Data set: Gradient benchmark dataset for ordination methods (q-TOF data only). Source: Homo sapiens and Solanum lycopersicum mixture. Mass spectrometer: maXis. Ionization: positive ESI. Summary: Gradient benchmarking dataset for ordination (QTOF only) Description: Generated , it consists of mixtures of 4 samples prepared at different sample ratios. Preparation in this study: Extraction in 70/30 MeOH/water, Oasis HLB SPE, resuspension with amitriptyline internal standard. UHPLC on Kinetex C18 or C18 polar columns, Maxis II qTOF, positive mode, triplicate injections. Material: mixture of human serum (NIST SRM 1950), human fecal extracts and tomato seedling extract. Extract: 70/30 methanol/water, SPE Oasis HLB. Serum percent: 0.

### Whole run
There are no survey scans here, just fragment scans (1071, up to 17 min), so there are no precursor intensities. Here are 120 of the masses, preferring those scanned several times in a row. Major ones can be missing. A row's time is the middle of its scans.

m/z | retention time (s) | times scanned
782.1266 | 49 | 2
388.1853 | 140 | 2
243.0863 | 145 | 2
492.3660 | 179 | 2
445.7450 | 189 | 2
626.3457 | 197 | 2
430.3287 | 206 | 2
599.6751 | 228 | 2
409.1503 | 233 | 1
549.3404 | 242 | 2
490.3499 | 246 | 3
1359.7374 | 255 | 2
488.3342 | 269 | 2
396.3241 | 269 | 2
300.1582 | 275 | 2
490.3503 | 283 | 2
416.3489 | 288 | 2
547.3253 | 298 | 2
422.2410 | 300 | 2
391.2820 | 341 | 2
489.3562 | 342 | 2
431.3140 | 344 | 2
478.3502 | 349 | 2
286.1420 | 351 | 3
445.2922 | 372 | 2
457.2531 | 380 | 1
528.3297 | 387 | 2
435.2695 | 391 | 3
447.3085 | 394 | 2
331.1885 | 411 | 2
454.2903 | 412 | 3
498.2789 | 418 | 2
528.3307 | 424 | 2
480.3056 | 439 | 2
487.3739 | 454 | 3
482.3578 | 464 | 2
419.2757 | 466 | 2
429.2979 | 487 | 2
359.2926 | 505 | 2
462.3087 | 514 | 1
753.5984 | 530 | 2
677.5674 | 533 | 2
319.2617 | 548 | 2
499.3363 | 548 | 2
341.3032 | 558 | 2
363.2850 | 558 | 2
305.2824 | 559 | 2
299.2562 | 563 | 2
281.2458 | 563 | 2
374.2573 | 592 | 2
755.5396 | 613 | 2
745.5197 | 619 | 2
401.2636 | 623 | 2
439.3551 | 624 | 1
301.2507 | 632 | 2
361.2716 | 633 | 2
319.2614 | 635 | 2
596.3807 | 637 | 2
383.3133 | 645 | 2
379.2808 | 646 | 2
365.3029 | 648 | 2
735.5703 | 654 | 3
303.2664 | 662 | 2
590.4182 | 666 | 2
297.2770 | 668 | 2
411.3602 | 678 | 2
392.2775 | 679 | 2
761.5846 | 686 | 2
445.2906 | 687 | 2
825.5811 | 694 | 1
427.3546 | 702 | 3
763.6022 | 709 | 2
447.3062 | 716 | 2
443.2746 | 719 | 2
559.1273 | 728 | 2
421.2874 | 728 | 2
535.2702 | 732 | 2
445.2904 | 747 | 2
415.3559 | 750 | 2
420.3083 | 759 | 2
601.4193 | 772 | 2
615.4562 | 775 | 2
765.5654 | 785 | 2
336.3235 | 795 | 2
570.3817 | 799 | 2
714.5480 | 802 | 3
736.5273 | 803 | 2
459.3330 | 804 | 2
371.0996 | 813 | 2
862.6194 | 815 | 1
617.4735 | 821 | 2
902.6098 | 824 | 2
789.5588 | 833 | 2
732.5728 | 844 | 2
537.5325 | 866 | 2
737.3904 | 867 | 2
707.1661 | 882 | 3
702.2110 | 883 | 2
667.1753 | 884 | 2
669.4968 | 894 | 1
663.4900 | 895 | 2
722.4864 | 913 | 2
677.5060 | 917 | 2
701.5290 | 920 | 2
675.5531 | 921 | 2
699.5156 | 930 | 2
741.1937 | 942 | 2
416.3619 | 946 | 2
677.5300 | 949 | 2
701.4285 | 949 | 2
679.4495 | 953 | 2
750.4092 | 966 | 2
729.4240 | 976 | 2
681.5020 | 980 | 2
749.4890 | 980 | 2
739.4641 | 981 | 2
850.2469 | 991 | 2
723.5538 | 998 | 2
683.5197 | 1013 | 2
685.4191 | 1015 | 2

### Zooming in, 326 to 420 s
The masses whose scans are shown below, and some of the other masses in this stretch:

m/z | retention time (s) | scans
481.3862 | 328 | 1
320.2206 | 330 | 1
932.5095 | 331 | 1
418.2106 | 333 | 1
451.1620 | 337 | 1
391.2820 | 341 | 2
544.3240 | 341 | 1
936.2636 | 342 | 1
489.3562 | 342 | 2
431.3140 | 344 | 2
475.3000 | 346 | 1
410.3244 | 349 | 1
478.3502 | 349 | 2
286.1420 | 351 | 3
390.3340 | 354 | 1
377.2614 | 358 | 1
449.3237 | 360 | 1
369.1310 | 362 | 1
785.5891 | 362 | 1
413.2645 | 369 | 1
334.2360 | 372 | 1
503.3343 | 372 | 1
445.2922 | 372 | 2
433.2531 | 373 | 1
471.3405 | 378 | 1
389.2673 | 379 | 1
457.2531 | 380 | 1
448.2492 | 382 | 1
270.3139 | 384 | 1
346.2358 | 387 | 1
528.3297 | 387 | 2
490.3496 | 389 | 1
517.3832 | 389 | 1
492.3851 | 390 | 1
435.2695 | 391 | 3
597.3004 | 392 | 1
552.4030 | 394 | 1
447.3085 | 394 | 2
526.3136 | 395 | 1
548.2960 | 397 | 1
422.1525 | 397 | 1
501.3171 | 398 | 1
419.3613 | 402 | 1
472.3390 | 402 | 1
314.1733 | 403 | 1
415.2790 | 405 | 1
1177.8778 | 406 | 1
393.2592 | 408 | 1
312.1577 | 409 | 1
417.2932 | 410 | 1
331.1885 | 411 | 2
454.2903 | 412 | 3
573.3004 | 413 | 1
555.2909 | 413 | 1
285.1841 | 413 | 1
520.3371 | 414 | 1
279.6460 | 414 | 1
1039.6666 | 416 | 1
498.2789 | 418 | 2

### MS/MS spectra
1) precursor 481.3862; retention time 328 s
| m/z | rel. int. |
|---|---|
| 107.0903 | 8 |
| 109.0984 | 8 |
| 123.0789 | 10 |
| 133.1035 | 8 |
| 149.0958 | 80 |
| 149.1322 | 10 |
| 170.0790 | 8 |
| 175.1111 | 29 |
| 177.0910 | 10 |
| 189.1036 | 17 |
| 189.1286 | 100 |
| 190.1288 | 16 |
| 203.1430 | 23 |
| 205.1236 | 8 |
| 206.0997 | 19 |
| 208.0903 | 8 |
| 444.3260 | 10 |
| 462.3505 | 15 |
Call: By mass alone: 149.1322 C11H17+, 149.0958 C10H13O+. No confident formula. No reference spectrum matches.

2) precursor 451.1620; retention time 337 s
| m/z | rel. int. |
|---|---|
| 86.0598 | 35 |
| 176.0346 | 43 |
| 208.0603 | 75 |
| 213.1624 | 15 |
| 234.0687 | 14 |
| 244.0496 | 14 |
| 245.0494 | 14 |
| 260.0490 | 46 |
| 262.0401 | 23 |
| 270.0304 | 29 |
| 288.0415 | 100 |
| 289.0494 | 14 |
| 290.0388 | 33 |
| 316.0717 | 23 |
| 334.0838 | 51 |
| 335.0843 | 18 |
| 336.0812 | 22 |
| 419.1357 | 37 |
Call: [M+H]+ of C22H27ClN2O6; a weak lead is N-acetylamlodipine, CCOC(=O)C1=C(COCCNC(C)=O)NC(C)=C(C(=O)OC)C1c1ccccc1Cl or something close to it.
Peak assignments: 86.0598 = C4H8NO+; 176.0346 = C9H6NO3+; 208.0603 = C10H10NO4+; 213.1624 = C16H21+; 234.0687 = C13H13ClNO+; 244.0496 = C11H13ClO4+•; 288.0415 = C15H11ClNO3+ (loss of C7H17NO3); 289.0494 = C15H12ClNO3+•; 316.0717 = C17H15ClNO3+ (loss of C5H13NO3); 334.0838 = C17H17ClNO4+ (loss of C5H11NO2); 419.1357 = C21H24ClN2O5+ (loss of CH4O)
Chance of each structure for C22H27ClN2O6 [M+H]+: N-acetylamlodipine, CCOC(=O)C1=C(COCCNC(C)=O)NC(C)=C(C(=O)OC)C1c1ccccc1Cl, p=43%; other, p=57%

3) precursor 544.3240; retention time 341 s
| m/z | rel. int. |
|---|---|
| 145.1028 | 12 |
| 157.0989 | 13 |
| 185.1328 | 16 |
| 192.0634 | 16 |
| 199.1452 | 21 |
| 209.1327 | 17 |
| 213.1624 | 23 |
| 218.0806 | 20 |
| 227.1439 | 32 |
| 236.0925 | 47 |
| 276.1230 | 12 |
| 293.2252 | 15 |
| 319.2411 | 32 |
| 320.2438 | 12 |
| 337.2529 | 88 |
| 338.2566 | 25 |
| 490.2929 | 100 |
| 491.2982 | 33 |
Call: C31H46NO7+; most likely C31H45NO7 as [M+H]+. No structure assigned. Likely class: Steroids and steroid derivatives.
Peak assignments: 185.1328 = C14H17+; 209.1327 = C16H17+; 213.1624 = C16H21+; 218.0806 = C12H12NO3+; 276.1230 = C15H18NO4+; 293.2252 = C22H29+; 319.2411 = C24H31+; 337.2529 = C24H33O+; 490.2929 = C31H40NO4+ (loss of 3 H2O)
Chance of each structure for C31H45NO7 [M+H]+: CC(CCC(=O)Nc1ccc(O)c(C(=O)O)c1)C1CCC2C3C(O)CC4CC(O)CCC4(C)C3CC(O)C12C (in silico), p=19%; other, p=81%

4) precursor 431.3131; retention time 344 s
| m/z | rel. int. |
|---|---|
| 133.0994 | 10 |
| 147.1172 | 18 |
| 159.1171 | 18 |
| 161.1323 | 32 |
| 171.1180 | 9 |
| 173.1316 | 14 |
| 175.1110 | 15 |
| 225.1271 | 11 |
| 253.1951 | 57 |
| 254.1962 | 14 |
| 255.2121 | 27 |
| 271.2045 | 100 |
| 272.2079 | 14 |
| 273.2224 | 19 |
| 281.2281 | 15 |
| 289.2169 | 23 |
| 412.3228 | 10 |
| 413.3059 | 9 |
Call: Composition C27H43O4+; not identified further.
Peak assignments: 147.1172 = C11H15+; 159.1171 = C12H15+; 161.1323 = C12H17+; 173.1316 = C13H17+; 175.1110 = C12H15O+; 225.1271 = C16H17O+; 253.1951 = C19H25+ (loss of C8H18O4); 271.2045 = C19H27O+ (loss of C8H16O3); 289.2169 = C19H29O2+ (loss of C8H14O2); 413.3059 = C27H41O3+ (loss of H2O)

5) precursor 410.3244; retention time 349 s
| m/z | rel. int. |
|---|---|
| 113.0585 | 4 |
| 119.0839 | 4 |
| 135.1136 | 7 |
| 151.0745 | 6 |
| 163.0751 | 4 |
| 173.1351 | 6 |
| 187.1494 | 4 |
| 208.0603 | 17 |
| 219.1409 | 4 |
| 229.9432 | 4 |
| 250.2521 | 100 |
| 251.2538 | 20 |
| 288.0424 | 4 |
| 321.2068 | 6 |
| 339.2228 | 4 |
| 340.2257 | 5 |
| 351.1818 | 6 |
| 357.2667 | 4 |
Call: Composition C24H44NO4+; not identified further. Likely class: Steroids and steroid derivatives.
Peak assignments: 113.0585 = C6H9O2+; 151.0745 = C9H11O2+; 163.0751 = C10H11O2+; 250.2521 = C17H32N+ (loss of C7H12O4)

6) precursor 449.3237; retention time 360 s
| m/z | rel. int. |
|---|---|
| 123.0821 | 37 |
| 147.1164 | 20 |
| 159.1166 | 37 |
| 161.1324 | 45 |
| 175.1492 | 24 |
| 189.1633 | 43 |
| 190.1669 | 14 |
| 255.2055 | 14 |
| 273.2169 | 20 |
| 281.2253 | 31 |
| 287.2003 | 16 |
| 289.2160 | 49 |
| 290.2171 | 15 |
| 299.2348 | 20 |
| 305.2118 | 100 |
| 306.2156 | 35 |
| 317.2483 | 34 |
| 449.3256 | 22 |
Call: C27H45O5+; most likely C27H44O5 as [M+H]+. No structure assigned.
Peak assignments: 147.1164 = C11H15+; 159.1166 = C12H15+; 161.1324 = C12H17+; 189.1633 = C14H21+; 287.2003 = C19H27O2+ (loss of C8H18O3); 289.2160 = C19H29O2+ (loss of C8H16O3); 305.2118 = C19H29O3+ (loss of C8H16O2); 317.2483 = C21H33O2+ (loss of C6H12O3); 449.3256 = precursor
Chance of each structure for C27H44O5 [M+H]+: Tokorogenin, CC1CCC2(OC1)OC1CC3C4CCC5CC(O)C(O)C(O)C5(C)C4CCC3(C)C1C2C, p=7%; Agigenin, CC1CCC2(OC1)OC1CC3C4CC(O)C5CC(O)C(O)CC5(C)C4CCC3(C)C1C2C, p=5%; Digitogenin, CC1CCC2(OC1)OC1C(O)C3C4CCC5CC(O)C(O)CC5(C)C4CCC3(C)C1C2C, p=4%; other, p=84%

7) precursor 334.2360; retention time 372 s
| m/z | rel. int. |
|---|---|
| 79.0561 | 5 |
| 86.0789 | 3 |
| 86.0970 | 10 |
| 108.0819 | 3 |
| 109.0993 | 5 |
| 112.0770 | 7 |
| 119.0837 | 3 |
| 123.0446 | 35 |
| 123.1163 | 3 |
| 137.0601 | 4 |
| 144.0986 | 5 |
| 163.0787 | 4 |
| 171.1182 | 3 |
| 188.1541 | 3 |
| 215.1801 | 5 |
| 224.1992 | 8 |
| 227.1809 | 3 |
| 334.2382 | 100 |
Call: Composition C20H32NO3+; not identified further.
Peak assignments: 86.0970 = C5H12N+; 123.0446 = C7H7O2+; 123.1163 = C9H15+; 137.0601 = C8H9O2+ (loss of C12H23NO); 334.2382 = precursor

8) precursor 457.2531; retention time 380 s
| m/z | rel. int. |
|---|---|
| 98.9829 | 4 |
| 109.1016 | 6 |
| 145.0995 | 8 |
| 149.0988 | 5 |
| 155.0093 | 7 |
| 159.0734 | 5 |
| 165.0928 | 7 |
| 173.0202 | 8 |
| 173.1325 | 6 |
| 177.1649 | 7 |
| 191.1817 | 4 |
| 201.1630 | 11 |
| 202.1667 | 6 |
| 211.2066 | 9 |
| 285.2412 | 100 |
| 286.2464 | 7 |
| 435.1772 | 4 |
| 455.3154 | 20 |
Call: Composition C25H38NaO6+; not identified further. Another ion of the same compound would help confirm this.
Peak assignments: 109.1016 = C8H13+; 173.0202 = C8H6NaO3+; 173.1325 = C13H17+; 201.1630 = C15H21+; 285.2412 = C17H33O3+ (loss of C8H5NaO3)

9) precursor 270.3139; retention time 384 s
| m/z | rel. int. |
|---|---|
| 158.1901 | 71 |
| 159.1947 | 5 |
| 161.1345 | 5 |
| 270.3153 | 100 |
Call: Composition C18H40N+; not identified further. Likely class: Organonitrogen compounds.
Peak assignments: 158.1901 = C10H24N+ (loss of C8H16); 270.3153 = precursor

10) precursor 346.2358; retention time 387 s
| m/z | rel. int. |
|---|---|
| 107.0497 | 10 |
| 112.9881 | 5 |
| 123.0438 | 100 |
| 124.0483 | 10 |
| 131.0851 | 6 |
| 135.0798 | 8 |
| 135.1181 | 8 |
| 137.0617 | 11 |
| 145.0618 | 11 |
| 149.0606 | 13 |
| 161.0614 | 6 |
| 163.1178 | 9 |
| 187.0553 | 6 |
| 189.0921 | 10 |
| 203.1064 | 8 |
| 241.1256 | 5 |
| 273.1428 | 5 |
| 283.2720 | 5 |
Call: Composition C21H32NO3+; not identified further.
Peak assignments: 107.0497 = C7H7O+; 123.0438 = C7H7O2+; 131.0851 = C10H11+; 135.0798 = C9H11O+; 203.1064 = C13H15O2+ (loss of C8H17NO)

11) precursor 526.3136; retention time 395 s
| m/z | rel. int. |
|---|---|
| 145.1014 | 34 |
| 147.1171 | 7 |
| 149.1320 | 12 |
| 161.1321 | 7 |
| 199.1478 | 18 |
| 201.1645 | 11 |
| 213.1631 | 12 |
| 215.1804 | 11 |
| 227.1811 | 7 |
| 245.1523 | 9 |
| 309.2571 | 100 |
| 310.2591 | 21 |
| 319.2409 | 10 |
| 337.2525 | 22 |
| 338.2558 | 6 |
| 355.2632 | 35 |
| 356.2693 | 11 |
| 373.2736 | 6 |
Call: By mass alone: 161.1321 C12H17+, 149.1320 C11H17+, 147.1171 C11H15+, 145.1014 C11H13+. No confident formula. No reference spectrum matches.

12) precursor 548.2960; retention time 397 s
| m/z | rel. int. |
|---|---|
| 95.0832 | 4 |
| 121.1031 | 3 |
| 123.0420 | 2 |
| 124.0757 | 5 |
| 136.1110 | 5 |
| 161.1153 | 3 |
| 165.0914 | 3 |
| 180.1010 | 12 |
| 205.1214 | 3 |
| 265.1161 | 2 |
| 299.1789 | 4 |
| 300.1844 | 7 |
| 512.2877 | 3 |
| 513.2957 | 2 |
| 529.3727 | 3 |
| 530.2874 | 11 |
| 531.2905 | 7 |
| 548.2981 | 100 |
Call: Mass differences fit H2O to 530.2874. By mass alone: 165.0914 C10H13O2+, 124.0757 C7H10NO+. No confident formula. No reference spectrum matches.

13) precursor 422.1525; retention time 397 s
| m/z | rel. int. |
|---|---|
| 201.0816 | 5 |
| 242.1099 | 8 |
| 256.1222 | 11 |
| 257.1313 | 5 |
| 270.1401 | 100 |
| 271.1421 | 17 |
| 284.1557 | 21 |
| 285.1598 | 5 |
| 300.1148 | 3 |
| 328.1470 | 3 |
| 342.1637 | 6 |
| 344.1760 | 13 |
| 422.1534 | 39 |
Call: [M+H]+ of C20H24FN3O4S; a weak lead is CC(C)c1nc(N(C)S(C)(=O)=O)nc(-c2ccc(F)cc2)c1C=CC1OCCO1 or something close to it.
Peak assignments: 201.0816 = C12H10FN2+; 256.1222 = C12H17FN2O3+•; 257.1313 = C12H21N2O2S+ (loss of C8H4FNO2); 270.1401 = C16H17FN3+ (loss of C4H8O4S); 284.1557 = C17H19FN3+ (loss of C3H6O4S); 344.1760 = C19H23FN3O2+ (loss of CH2O2S); 422.1534 = precursor

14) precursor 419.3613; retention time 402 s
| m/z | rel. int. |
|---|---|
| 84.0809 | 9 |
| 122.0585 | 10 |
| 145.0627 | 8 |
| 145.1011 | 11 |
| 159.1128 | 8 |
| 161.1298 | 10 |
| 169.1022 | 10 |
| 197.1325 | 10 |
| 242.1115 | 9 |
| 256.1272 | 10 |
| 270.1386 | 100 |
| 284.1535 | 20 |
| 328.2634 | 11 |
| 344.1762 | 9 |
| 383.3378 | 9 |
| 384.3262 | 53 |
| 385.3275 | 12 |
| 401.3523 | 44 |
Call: Tentative composition C26H47N2O2+. This scan alone may not settle the call. Some main peaks are unassigned, so the spectrum may be mixed.

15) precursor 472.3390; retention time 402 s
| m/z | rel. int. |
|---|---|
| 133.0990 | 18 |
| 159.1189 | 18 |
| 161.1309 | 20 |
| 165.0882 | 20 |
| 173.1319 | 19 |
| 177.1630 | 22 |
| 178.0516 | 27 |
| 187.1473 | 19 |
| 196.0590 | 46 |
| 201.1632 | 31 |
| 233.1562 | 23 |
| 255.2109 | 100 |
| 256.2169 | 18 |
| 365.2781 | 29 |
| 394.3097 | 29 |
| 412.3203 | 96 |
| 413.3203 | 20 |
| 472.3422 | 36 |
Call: Composition C29H46NO4+; not identified further. This scan alone may not settle the call.

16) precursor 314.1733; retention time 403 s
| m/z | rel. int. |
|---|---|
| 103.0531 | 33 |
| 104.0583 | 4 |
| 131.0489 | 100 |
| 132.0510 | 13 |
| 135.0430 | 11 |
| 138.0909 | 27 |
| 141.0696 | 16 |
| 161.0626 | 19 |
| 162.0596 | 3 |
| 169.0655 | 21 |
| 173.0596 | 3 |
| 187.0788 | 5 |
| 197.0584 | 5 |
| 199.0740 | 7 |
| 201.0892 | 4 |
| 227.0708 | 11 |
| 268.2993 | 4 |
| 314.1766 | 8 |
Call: Composition C19H24NO3+; not identified further. Likely class: Benzodioxoles. This scan alone may not settle the call.
Peak assignments: 103.0531 = C8H7+; 131.0489 = C9H7O+ (loss of C10H17NO2); 135.0430 = C8H7O2+ (loss of C11H17NO); 138.0909 = C8H12NO+ (loss of C11H12O2); 141.0696 = C11H9+ (loss of C8H15NO3); 197.0584 = C13H9O2+ (loss of C6H15NO); 227.0708 = C14H11O3+ (loss of C5H13N); 314.1766 = precursor

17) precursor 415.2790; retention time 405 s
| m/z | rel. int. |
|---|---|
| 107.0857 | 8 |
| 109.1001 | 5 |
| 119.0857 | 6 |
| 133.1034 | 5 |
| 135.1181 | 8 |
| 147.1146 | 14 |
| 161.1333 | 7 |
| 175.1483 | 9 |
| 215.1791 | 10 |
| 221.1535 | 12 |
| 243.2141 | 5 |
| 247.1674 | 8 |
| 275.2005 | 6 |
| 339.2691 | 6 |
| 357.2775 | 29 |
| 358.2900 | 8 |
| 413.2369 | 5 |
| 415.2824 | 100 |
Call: Likely ChenoDeoxyCholic acid, CC(CCC(=O)O)C1CCC2C3C(O)CC4CC(O)CCC4(C)C3CCC12C or a close isomer (C24H40O4, [M+Na]+). Likely class: Steroids and steroid derivatives.
Peak assignments: 107.0857 = C8H11+; 109.1001 = C8H13+; 119.0857 = C9H11+; 175.1483 = C13H19+; 215.1791 = C16H23+; 221.1535 = C14H21O2+ (loss of C10H19NaO2); 247.1674 = C14H24NaO2+ (loss of C10H16O2); 275.2005 = C18H27O2+ (loss of C6H13NaO2); 339.2691 = C24H35O+; 357.2775 = C24H37O2+; 415.2824 = precursor

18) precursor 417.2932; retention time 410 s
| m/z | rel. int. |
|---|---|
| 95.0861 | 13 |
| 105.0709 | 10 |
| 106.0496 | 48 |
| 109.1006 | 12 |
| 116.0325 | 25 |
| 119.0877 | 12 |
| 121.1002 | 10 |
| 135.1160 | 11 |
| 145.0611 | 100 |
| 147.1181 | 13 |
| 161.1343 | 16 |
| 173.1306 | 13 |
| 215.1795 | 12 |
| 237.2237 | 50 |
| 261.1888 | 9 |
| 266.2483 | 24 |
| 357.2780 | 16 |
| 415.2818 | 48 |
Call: By mass alone: 135.1160 C10H15+, 109.1006 C8H13+, 106.0496 C3H8NO3+, 95.0861 C7H11+. No confident formula. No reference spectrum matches.

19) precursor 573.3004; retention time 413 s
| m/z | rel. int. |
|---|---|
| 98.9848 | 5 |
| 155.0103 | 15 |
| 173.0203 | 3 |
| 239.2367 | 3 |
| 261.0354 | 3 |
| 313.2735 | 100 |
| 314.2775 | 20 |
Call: Probably LPI 16:0, C25H49O12P, as [M+H]+.
Peak assignments: 98.9848 = H4O4P+; 155.0103 = C3H8O5P+; 313.2735 = C19H37O3+

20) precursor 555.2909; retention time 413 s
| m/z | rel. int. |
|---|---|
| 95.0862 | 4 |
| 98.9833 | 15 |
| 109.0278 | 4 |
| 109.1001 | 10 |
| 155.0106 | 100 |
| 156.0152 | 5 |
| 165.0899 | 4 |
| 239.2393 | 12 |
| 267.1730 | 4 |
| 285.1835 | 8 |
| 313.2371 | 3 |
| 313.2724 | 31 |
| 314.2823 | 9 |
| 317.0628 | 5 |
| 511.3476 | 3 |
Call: Probably LPI 16:0, C25H49O12P, as [M+H-H2O]+.
Peak assignments: 98.9833 = H4O4P+; 109.0278 = C6H5O2+; 109.1001 = C8H13+; 155.0106 = C3H8O5P+; 285.1835 = C19H25O2+; 313.2724 = C19H37O3+; 317.0628 = C9H18O10P+

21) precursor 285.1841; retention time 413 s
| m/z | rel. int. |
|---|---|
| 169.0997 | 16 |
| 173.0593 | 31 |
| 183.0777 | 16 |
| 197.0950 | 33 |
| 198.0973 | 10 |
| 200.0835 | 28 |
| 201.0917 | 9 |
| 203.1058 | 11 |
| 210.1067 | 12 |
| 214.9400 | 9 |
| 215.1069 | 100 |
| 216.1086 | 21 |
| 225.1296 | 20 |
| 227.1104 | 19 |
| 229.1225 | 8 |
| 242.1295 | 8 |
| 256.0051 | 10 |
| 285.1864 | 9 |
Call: Tentative composition C19H25O2+. Possibly formed in the source.
Peak assignments: 173.0593 = C11H9O2+ (loss of C8H16); 197.0950 = C14H13O+ (loss of C5H12O); 200.0835 = C13H12O2+•; 203.1058 = C13H15O2+ (loss of C6H10); 215.1069 = C14H15O2+ (loss of C5H10); 229.1225 = C15H17O2+ (loss of C4H8); 285.1864 = precursor

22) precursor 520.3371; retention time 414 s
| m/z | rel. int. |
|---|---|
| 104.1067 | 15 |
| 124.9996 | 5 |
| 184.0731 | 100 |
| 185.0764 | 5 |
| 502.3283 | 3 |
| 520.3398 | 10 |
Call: Level 3: LPC 18:2 | C26H50NO7P | [M+H]+. Double-bond position and branching are not determined.
Peak assignments: 104.1067 = C5H14NO+; 124.9996 = C2H6O4P+; 184.0731 = C5H15NO4P+; 520.3398 = precursor

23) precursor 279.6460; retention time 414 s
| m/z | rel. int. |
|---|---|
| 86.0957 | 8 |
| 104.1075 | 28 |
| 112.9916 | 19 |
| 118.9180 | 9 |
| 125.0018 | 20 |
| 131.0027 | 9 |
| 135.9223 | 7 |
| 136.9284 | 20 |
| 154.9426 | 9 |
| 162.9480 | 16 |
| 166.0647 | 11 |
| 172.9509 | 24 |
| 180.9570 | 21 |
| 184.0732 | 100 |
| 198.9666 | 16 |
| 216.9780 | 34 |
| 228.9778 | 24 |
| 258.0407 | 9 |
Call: No confident formula. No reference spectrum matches.

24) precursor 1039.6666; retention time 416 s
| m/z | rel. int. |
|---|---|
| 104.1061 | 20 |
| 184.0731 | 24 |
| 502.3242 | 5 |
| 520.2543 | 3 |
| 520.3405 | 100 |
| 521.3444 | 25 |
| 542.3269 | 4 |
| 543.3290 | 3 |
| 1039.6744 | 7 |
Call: Appears at about the same time as scan 22, and the two masses fit one molecule, C26H50NO7P, as [M+H]+ there and [2M+H]+ here. The ion is then C52H101N2O14P2+.

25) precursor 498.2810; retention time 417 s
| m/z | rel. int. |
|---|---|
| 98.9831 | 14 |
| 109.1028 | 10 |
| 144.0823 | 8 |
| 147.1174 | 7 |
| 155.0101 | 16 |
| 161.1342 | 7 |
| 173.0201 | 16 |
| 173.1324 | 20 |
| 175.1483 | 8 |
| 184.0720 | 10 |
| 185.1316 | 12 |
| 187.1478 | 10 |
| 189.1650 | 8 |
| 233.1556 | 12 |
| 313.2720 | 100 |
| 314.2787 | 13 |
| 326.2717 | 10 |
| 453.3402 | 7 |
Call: Composition C22H45NO9P+; not identified further. Likely class: Glycerophospholipids.
Peak assignments: 98.9831 = H4O4P+; 147.1174 = C11H15+; 155.0101 = C3H8O5P+; 173.0201 = C3H10O6P+; 173.1324 = C13H17+; 175.1483 = C13H19+; 184.0720 = C5H15NO4P+; 185.1316 = C14H17+; 187.1478 = C14H19+; 313.2720 = C19H37O3+ (loss of C3H8NO6P)

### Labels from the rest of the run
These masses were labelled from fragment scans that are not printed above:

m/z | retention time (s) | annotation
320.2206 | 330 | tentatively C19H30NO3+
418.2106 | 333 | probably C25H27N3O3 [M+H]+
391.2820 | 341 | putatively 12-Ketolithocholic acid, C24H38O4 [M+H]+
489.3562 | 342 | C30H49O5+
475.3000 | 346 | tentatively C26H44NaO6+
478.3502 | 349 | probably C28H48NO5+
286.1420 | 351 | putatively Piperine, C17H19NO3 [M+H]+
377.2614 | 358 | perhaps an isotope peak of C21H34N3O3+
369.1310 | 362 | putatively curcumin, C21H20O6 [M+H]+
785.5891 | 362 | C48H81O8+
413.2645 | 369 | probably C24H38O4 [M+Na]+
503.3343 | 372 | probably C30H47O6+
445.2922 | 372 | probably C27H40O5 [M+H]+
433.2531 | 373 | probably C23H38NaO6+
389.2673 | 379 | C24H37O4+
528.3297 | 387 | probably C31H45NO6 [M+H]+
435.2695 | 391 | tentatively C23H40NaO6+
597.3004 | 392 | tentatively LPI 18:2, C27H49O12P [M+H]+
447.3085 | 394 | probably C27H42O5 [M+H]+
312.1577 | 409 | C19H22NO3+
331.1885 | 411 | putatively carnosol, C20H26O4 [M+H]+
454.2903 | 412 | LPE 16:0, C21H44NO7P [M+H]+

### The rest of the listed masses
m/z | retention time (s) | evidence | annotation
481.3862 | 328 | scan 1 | unlabelled
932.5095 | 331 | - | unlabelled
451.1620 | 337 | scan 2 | tentatively N-acetylamlodipine or an isomer, C22H27ClN2O6 [M+H]+
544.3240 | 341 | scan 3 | probably C31H45NO7 [M+H]+
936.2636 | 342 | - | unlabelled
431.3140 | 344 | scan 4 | C27H43O4+
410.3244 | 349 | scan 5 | C24H44NO4+
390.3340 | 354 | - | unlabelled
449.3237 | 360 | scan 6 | probably C27H44O5 [M+H]+
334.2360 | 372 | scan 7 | C20H32NO3+
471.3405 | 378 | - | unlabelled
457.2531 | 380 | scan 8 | probably C25H38NaO6+
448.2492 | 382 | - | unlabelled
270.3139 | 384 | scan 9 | C18H40N+
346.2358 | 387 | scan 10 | C21H32NO3+
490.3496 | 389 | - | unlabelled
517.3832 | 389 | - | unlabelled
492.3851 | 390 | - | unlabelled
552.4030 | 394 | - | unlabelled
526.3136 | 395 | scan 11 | unlabelled
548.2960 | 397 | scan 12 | unlabelled
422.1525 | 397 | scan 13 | tentatively CC(C)c1nc(N(C)S(C)(=O)=O)nc(-c2ccc(F)cc2)c1C=CC1OCCO1 or an isomer, C20H24FN3O4S [M+H]+
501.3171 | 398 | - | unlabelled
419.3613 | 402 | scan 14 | tentatively C26H47N2O2+ (the spectrum may be mixed)
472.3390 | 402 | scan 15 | probably C29H46NO4+
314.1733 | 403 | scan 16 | probably C19H24NO3+
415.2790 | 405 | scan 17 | likely ChenoDeoxyCholic acid or an isomer, C24H40O4 [M+Na]+
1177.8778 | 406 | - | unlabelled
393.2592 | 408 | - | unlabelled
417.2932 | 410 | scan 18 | unlabelled
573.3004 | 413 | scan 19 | likely LPI 16:0, C25H49O12P [M+H]+
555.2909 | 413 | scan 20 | likely LPI 16:0, C25H49O12P [M+H-H2O]+
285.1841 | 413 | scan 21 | tentatively C19H25O2+
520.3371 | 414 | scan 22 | LPC 18:2, C26H50NO7P [M+H]+
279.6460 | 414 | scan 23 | unlabelled
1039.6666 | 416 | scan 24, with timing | probably [2M+H]+ of the molecule that gives 520.3371 (LPC 18:2)
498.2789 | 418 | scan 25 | C22H45NO9P+

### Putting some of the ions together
- At 414 s, 2 masses probably come from one molecule, LPC 18:2 (C26H50NO7P): 520.3371 [M+H]+ and 1039.6666 [2M+H]+.